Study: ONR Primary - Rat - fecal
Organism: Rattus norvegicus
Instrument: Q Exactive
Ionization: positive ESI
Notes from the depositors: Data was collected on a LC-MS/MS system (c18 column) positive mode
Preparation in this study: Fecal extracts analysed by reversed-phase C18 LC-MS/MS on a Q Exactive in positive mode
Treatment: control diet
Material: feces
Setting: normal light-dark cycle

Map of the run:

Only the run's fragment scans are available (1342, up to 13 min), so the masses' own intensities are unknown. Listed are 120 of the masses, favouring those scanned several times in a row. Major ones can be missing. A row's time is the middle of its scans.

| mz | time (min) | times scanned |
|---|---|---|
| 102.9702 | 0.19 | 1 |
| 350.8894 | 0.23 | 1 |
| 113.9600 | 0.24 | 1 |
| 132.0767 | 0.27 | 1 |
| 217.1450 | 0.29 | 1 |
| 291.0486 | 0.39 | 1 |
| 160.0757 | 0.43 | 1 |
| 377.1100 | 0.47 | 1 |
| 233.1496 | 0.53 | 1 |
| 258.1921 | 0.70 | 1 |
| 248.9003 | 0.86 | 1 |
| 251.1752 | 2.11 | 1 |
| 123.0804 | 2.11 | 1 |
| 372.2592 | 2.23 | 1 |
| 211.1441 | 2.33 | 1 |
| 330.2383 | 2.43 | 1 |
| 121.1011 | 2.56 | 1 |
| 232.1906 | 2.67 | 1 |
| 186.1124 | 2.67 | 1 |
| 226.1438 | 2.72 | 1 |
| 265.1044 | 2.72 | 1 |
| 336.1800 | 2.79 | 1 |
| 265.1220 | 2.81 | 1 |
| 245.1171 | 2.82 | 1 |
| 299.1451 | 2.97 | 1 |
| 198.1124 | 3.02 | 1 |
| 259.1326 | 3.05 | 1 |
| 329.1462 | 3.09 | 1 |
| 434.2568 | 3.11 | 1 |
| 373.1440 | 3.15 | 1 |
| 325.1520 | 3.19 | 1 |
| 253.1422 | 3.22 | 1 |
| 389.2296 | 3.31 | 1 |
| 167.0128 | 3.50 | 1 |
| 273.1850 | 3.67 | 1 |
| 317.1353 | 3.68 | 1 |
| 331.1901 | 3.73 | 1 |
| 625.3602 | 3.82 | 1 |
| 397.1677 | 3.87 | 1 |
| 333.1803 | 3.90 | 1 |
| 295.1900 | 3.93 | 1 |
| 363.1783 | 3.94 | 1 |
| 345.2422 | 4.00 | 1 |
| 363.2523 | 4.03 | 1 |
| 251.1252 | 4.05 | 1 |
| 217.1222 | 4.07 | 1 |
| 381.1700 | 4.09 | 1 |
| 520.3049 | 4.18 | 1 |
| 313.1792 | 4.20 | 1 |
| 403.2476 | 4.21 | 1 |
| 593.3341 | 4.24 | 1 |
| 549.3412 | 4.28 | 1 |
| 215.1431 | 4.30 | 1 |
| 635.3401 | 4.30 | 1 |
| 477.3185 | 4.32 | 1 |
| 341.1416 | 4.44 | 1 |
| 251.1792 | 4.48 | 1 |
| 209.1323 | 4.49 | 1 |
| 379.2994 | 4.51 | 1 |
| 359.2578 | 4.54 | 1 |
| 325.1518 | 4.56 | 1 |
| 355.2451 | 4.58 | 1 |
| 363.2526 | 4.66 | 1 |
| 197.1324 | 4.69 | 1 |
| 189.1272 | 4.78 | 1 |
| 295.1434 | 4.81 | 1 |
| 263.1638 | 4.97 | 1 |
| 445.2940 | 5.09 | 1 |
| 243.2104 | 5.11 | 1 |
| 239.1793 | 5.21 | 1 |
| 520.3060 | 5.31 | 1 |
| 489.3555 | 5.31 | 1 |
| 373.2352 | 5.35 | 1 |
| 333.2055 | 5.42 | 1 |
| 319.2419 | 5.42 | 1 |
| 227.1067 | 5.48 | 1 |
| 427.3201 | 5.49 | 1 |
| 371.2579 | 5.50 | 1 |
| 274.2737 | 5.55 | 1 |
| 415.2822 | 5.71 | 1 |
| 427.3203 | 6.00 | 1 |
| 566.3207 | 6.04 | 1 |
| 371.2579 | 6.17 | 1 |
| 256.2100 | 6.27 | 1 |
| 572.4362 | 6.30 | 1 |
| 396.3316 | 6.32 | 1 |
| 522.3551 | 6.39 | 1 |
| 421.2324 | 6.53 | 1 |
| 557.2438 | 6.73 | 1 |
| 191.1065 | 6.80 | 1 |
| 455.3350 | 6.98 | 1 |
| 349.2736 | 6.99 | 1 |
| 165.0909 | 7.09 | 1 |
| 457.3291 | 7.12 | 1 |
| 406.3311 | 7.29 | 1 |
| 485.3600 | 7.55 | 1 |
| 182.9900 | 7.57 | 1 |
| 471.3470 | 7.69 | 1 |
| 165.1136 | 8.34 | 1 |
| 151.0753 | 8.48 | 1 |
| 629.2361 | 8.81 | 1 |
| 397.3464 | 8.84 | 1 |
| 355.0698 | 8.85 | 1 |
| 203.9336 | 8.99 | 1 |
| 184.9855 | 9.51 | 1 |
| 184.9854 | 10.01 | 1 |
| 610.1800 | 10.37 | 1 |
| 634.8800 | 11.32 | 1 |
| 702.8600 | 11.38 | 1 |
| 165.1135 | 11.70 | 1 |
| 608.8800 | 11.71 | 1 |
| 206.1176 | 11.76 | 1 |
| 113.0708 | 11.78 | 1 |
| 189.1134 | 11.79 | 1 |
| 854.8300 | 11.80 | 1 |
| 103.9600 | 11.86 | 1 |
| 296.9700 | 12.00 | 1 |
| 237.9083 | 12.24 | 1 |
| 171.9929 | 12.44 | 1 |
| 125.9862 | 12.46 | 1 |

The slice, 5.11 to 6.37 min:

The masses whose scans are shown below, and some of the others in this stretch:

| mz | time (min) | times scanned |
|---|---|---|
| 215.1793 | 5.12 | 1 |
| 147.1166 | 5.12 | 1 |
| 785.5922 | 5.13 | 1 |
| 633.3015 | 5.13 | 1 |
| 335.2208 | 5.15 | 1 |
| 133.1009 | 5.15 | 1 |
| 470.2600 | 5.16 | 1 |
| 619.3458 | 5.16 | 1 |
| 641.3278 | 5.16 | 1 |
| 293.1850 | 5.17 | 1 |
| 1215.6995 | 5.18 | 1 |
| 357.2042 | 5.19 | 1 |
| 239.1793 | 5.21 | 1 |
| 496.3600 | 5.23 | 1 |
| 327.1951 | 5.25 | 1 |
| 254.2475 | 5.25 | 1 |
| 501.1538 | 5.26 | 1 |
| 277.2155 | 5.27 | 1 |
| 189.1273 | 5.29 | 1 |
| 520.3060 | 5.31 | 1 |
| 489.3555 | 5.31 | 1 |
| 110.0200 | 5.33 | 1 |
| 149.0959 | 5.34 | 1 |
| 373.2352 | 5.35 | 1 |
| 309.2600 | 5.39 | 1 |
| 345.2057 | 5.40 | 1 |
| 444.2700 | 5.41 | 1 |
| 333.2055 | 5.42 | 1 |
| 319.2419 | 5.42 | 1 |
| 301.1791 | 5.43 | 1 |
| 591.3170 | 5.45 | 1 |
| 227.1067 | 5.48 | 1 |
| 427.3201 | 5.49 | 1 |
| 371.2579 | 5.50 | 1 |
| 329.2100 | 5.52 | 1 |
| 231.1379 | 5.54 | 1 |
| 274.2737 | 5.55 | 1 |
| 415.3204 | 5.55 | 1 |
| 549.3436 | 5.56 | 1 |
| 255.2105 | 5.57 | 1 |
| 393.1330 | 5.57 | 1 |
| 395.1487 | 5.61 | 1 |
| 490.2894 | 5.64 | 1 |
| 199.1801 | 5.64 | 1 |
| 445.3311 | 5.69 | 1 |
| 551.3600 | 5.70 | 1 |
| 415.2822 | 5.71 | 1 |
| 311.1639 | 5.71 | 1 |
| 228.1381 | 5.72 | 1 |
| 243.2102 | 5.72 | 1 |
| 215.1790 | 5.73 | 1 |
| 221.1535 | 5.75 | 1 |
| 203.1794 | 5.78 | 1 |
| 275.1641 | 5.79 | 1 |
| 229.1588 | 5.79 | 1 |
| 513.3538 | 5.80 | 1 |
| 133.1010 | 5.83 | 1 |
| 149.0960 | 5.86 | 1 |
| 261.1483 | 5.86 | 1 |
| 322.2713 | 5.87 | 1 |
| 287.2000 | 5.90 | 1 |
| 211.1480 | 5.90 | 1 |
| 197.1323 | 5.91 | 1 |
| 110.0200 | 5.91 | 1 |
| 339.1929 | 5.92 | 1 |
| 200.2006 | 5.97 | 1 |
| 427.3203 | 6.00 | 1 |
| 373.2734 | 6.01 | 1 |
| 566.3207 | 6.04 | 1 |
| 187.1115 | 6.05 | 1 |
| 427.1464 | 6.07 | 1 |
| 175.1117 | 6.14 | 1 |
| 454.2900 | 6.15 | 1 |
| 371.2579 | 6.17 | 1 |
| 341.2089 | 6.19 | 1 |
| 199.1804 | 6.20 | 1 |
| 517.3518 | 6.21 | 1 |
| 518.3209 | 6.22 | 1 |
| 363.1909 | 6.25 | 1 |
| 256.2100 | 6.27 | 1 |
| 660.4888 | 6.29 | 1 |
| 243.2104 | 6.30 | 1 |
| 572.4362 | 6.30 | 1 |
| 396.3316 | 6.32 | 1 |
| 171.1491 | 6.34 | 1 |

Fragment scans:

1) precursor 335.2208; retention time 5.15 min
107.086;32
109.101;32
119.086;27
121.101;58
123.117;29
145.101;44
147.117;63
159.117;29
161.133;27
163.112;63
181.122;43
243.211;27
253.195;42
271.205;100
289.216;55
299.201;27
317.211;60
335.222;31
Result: C20H31O4+; most likely C20H30O4 as [M+H]+. No structure assigned.
Possible structures for C20H30O4 [M+H]+ (probability):
- C=CC1(C)CC(O)C2(CCC3C(C)(C(=O)O)CCCC3(C)C2=O)C1 (13%)
- CC1(C(=O)O)CCCC2(C)C3CCC4CC3(CCC12)CC4C(=O)O (6%)
- CC(C)C1=CC23CCC4C(C)(C(=O)O)CCCC4(C)C2CC1OO3 (5%)
- CC1C(=O)C23CCC4C(C)(C(=O)O)CCCC4(C)C2(O)CCC1C3 (4%)
- Agathic acid, C=C1CCC2C(C)(C(=O)O)CCCC2(C)C1CCC(C)=CC(=O)O (3%)
- other (69%)

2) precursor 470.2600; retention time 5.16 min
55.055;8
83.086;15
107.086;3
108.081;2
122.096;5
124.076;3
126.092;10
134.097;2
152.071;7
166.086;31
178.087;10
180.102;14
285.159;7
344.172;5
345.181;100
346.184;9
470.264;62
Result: Small ions: 152.071 C8H10NO2+, 126.092 C7H12NO+, 122.096 C8H12N+, 83.086 C6H11+, 55.055 C4H7+. No confident formula. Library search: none.

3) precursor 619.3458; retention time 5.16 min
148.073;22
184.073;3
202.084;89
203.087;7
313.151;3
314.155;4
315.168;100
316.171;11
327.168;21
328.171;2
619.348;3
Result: Likely Stercobilinogen, CCC1C(=O)NC(Cc2[nH]c(Cc3[nH]c(CC4NC(=O)C(C)C4CC)c(C)c3CCC(=O)O)c(CCC(=O)O)c2C)C1C (C33H48N4O6, [M+Na]+).
Possible structures for C33H48N4O6 [M+Na]+ (probability):
- Stercobilinogen, CCC1C(=O)NC(Cc2[nH]c(Cc3[nH]c(CC4NC(=O)C(C)C4CC)c(C)c3CCC(=O)O)c(CCC(=O)O)c2C)C1C (77%)
- other (23%)

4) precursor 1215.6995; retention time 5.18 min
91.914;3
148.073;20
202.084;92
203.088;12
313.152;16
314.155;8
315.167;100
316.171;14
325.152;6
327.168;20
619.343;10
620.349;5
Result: Appears at about the same time as scan 3, and together they fit one molecule, C33H48N4O6, as [M+Na]+ there and [2M+Na]+ here. So this ion is probably C66H96N8NaO12+.

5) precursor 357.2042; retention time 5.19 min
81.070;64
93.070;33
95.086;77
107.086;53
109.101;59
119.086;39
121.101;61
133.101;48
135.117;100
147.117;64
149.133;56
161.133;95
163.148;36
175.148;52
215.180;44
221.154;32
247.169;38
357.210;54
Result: C20H30NaO4+; most likely C20H30O4 as [M+Na]+. No structure assigned.

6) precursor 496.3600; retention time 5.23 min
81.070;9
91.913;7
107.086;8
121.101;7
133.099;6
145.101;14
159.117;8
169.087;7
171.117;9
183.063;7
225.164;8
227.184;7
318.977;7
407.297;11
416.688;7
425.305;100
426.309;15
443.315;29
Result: C28H50NO6+; most likely C28H46O6 as [M+NH4]+. No structure assigned. Likely class: Steroids and steroid derivatives.
Possible structures for C28H46O6 [M+NH4]+ (probability):
- CC(CC=CC(CO)CC(=O)O)C1CCC2C3C(O)CC4CC(O)CCC4(C)C3CC(O)C12C (17%)
- other (83%)

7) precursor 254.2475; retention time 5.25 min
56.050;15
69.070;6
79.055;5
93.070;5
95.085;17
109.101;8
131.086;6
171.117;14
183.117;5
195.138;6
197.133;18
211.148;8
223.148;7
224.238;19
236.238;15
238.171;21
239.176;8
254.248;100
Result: Precursor loses H2O to 236.238, CH2O to 224.238. The ion is C16H32NO+.

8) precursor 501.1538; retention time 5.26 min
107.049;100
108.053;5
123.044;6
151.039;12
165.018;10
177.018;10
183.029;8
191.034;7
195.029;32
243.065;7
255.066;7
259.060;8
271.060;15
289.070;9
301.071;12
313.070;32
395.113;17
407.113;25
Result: C29H25O8+; most likely C29H24O8 as [M+H]+. No structure assigned.
Possible structures for C29H24O8 [M+H]+ (probability):
- gericudranin D, O=C1c2c(O)c(Cc3ccc(O)cc3)c(O)c(Cc3ccc(O)cc3)c2OC(c2ccc(O)cc2)C1O (14%)
- other (86%)

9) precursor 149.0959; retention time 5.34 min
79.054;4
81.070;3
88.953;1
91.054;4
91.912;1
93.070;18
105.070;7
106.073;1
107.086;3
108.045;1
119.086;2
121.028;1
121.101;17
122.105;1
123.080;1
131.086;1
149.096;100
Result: The ion is C10H13O+.

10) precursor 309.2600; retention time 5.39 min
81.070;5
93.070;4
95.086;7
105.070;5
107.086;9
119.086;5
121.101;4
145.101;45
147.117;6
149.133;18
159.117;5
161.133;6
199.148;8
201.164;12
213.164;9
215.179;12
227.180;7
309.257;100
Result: Small ions: 161.133 C12H17+, 149.133 C11H17+, 107.086 C8H11+, 95.086 C7H11+, 81.070 C6H9+. No confident formula. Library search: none.

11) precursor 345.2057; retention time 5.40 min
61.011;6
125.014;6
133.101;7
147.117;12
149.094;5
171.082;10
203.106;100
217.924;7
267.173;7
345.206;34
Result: C21H29O4+; most likely C21H28O4 as [M+H]+. No structure assigned. Likely class: Prenol lipids.
Possible structures for C21H28O4 [M+H]+ (probability):
- Methyl 15-hydroxy-7-oxodehydroabietate, COC(=O)C1(C)CCCC2(C)c3ccc(C(C)(C)O)cc3C(=O)CC12 (38%)
- COC(=O)C1(C)CCCC2(C)c3cc(OC)c(C(C)=O)cc3CCC12 (27%)
- COC(=O)C1(C)CCCC2(C)c3cc(O)c(C(C)C)cc3C(=O)CC12 (5%)
- other (30%)

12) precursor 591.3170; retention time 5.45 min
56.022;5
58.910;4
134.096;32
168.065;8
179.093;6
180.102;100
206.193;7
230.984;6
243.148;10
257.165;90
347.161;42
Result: C33H43N4O6+; most likely C33H42N4O6 as [M+H]+. No structure assigned.

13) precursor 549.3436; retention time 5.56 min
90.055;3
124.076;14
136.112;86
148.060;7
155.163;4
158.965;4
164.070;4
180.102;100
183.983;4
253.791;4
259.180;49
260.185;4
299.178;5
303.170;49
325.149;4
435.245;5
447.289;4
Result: Small ions: 136.112 C9H14N+, 124.076 C7H10NO+. Formula candidates: C32H45N4O4+ 0.09. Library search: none.

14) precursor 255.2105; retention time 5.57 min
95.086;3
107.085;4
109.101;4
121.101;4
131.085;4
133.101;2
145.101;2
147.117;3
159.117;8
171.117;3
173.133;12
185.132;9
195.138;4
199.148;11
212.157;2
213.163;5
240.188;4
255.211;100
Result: The ion is C19H27+.

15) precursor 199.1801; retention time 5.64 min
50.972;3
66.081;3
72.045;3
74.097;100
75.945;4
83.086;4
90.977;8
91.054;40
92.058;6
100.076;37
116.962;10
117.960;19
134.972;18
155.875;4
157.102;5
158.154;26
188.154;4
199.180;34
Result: C11H23N2O+; most likely C11H22N2O as [M+H]+. No structure assigned. Likely class: Organic carbonic acids and derivatives.
Possible structures for C11H22N2O [M+H]+ (probability):
- 3-cyclohexyl-1,1-diethylurea, CCN(CC)C(=O)NC1CCCCC1 (38%)
- other (62%)

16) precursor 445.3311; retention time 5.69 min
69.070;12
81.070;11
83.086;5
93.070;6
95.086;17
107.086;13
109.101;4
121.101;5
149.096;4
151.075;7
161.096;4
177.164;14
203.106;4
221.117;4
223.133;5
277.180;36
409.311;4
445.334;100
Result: The ion is C28H45O4+.

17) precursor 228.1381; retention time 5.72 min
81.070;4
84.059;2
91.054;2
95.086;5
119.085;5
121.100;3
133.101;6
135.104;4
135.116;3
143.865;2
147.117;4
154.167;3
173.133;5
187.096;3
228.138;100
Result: The ion is C15H18NO+.

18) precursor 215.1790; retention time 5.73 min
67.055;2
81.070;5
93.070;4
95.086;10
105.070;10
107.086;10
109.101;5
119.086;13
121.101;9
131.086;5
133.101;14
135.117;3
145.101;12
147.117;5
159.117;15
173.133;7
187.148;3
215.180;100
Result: The ion is C16H23+.

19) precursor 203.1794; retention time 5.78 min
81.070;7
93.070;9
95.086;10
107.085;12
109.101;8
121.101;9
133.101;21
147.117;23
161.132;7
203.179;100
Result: The ion is C15H23+.

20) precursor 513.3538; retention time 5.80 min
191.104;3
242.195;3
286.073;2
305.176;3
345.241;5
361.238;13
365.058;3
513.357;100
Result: C30H50NaO5+; most likely C30H50O5 as [M+Na]+. No structure assigned. Likely class: Prenol lipids.

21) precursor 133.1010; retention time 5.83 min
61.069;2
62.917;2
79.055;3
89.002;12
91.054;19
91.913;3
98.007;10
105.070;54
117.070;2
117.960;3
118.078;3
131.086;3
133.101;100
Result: The ion is C10H13+.

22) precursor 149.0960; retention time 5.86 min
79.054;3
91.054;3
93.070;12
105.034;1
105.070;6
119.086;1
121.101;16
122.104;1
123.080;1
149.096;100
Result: The ion is C10H13O+.

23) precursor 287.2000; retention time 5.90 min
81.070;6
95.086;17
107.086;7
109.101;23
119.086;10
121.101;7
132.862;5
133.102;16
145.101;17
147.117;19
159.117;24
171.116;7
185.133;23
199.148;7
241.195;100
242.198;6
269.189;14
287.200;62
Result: The ion is C19H27O2+.

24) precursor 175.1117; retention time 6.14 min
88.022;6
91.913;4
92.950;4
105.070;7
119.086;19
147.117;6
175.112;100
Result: The ion is C12H15O+.
Possible structures for C12H14O [M+H]+ (probability):
- 9-methyltricyclo[5.2.2.02,6]undeca-5,10-dien-8-one, CC1C(=O)C2C=CC1C1CCC=C21 (17%)
- 6,8-dimethyl-3,4-dihydro-1H-naphthalen-2-one, Cc1cc(C)c2c(c1)CCC(=O)C2 (6%)
- 1-methyl-5,6,7,8-tetrahydronaphthalene-2-carbaldehyde, Cc1c(C=O)ccc2c1CCCC2 (6%)
- 7,8-dimethyl-3,4-dihydro-1H-naphthalen-2-one, Cc1ccc2c(c1C)CC(=O)CC2 (5%)
- 5,8-dimethyl-3,4-dihydro-1H-naphthalen-2-one, Cc1ccc(C)c2c1CCC(=O)C2 (4%)
- other (62%)

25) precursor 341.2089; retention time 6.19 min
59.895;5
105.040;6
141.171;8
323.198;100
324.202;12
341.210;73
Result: Precursor loses H2O to 323.198. [M+Na]+ of C20H30O3; a weak lead is (Ent-7alpha)-7-Hydroxy-8(14),15-pimaradien-19-oic acid, C=CC1(C)C=C2C(O)CC3C(C)(C(=O)O)CCCC3(C)C2CC1 or something close to it. Likely class: Prenol lipids.
Possible structures for C20H30O3 [M+Na]+ (probability):
- (Ent-7alpha)-7-Hydroxy-8(14),15-pimaradien-19-oic acid, C=CC1(C)C=C2C(O)CC3C(C)(C(=O)O)CCCC3(C)C2CC1 (43%)
- abieta-8,11,13-triene-7,15,18-triol, CC(C)(O)c1ccc2c(c1)C(O)CC1C(C)(CO)CCCC21C (6%)
- other (51%)

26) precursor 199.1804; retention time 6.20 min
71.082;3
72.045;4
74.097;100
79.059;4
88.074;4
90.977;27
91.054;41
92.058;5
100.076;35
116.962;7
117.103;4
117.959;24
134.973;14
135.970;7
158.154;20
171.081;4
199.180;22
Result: C11H23N2O+; most likely C11H22N2O as [M+H]+. No structure assigned. Likely class: Organic carbonic acids and derivatives.
Possible structures for C11H22N2O [M+H]+ (probability):
- 3-cyclohexyl-1,1-diethylurea, CCN(CC)C(=O)NC1CCCCC1 (38%)
- other (62%)

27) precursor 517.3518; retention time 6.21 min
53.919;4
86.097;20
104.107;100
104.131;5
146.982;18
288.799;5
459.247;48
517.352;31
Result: Small ions: 104.107 C5H14NO+, 86.097 C5H12N+. No confident formula. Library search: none.

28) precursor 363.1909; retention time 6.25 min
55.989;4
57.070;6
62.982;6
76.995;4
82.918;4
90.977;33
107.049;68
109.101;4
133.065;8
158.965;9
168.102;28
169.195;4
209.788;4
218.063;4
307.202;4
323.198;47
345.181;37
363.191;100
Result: Appears at about the same time as scan 25, and the two masses fit one molecule, C20H30O3, as [M+Na]+ there and [M+2Na-H]+ here. Without that clue: Best ion formula, uncertain: C19H27N2O5+.

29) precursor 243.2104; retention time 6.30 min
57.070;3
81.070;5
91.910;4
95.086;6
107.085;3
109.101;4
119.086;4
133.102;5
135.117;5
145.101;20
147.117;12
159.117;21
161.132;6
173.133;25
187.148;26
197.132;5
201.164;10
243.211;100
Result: The ion is C18H27+.
Possible structures for C18H28O [M+H-H2O]+ (probability):
- CCC=CCC=CCC=CC=CC(O)CC=CCC (in silico) (4%)
- CCC=CCC=CC=CC(O)CC=CCC=CCC (in silico) (3%)
- CCC=CCC=CCC=CCC=CC=CC(O)CC (in silico) (3%)
- other (90%)

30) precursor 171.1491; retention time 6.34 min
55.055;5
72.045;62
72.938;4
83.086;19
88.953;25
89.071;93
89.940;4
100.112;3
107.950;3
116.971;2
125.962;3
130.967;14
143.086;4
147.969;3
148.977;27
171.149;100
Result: The ion is C9H19N2O+.
Possible structures for C9H18N2O [M+H]+ (probability):
- 3-Cyclohexyl-1,1-dimethylurea, CN(C)C(=O)NC1CCCCC1 (37%)
- other (63%)

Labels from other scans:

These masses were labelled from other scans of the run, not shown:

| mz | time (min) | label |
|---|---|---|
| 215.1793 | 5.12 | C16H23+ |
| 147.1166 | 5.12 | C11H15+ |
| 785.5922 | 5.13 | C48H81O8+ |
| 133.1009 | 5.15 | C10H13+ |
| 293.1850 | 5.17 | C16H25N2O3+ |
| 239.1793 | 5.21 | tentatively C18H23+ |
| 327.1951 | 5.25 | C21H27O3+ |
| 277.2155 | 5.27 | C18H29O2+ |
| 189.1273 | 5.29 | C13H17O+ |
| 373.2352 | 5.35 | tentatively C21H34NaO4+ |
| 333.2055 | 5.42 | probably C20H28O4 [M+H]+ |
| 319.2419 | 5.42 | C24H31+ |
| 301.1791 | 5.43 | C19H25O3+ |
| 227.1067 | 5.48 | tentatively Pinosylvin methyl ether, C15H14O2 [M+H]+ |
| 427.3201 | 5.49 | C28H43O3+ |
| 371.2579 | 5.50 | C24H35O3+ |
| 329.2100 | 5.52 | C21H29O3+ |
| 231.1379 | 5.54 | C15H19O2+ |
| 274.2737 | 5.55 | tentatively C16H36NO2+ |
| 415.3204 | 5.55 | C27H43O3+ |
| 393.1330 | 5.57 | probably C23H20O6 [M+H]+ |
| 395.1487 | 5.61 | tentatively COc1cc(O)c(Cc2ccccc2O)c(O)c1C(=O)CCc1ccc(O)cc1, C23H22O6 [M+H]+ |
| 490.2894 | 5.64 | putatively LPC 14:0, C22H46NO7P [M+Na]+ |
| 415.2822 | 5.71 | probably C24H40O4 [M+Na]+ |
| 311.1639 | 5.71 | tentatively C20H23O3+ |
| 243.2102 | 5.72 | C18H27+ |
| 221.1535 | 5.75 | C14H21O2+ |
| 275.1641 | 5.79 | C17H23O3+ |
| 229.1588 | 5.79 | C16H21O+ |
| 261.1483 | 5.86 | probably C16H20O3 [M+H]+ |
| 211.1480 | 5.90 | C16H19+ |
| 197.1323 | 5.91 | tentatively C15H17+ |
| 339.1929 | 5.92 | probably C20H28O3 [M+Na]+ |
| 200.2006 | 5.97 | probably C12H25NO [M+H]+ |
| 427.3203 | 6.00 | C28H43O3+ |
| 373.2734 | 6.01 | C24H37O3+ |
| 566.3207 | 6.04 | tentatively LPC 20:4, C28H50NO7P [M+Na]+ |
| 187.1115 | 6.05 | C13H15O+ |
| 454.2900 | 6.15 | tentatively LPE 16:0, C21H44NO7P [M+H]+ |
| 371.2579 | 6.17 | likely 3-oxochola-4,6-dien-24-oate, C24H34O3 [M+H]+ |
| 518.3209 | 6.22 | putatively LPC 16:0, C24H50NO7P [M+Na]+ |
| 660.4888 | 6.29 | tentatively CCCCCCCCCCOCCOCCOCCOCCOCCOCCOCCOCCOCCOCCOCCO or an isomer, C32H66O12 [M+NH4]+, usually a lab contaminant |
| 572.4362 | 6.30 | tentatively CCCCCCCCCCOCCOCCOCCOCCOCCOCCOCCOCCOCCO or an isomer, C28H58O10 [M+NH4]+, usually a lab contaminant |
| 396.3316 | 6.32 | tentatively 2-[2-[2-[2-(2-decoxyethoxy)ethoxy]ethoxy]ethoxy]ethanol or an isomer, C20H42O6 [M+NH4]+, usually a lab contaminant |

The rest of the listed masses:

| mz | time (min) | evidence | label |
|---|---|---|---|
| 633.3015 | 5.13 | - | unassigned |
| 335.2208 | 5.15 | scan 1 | probably C20H30O4 [M+H]+ |
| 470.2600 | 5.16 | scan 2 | unassigned |
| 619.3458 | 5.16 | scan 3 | likely Stercobilinogen, C33H48N4O6 [M+Na]+ |
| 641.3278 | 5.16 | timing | probably [M+2Na-H]+ of the molecule that gives 619.3458 (likely Stercobilinogen) |
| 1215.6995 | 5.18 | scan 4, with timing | probably [2M+Na]+ of the molecule that gives 619.3458 (likely Stercobilinogen) |
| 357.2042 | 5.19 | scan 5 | probably C20H30O4 [M+Na]+ |
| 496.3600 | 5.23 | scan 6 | probably C28H46O6 [M+NH4]+ |
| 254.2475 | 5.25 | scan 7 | probably C16H32NO+ |
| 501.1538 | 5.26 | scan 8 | probably C29H24O8 [M+H]+ |
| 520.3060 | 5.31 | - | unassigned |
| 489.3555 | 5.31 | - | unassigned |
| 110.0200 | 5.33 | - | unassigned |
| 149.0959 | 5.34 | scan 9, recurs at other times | C10H13O+ (perhaps background, or a peak's tail) |
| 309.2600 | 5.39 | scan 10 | unassigned |
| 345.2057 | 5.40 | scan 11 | probably C21H28O4 [M+H]+ |
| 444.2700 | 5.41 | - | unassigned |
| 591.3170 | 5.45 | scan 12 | probably C33H42N4O6 [M+H]+ |
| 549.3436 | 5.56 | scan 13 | unassigned |
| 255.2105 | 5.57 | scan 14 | C19H27+ |
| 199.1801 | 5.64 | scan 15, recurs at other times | probably C11H22N2O [M+H]+ (perhaps background, or a peak's tail) |
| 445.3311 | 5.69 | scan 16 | C28H45O4+ |
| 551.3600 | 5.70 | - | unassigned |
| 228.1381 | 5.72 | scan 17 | C15H18NO+ |
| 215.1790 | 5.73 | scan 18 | C16H23+ |
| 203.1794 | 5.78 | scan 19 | C15H23+ |
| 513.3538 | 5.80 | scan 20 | probably C30H50O5 [M+Na]+ |
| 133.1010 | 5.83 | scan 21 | C10H13+ |
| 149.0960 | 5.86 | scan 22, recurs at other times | C10H13O+ (perhaps background, or a peak's tail) |
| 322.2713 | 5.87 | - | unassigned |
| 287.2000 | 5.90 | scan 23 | C19H27O2+ |
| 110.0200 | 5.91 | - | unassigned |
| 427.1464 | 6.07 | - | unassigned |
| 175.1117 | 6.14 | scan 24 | C12H15O+ |
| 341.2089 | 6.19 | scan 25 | tentatively (Ent-7alpha)-7-Hydroxy-8(14),15-pimaradien-19-oic acid or an isomer, C20H30O3 [M+Na]+ |
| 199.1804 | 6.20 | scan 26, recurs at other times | probably C11H22N2O [M+H]+ (perhaps background, or a peak's tail) |
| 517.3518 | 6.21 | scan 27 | unassigned |
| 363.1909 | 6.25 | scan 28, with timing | tentatively C19H27N2O5+, though it may just be [M+2Na-H]+ of the molecule that gives 341.2089 (C20H30O3) |
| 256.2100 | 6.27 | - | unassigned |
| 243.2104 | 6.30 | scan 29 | C18H27+ |
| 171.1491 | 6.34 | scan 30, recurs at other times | C9H19N2O+ (perhaps background, or a peak's tail) |

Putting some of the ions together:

- At 5.16 min, 3 masses probably come from one molecule, likely Stercobilinogen (C33H48N4O6): 619.3458 [M+Na]+, 641.3278 [M+2Na-H]+ and 1215.6995 [2M+Na]+.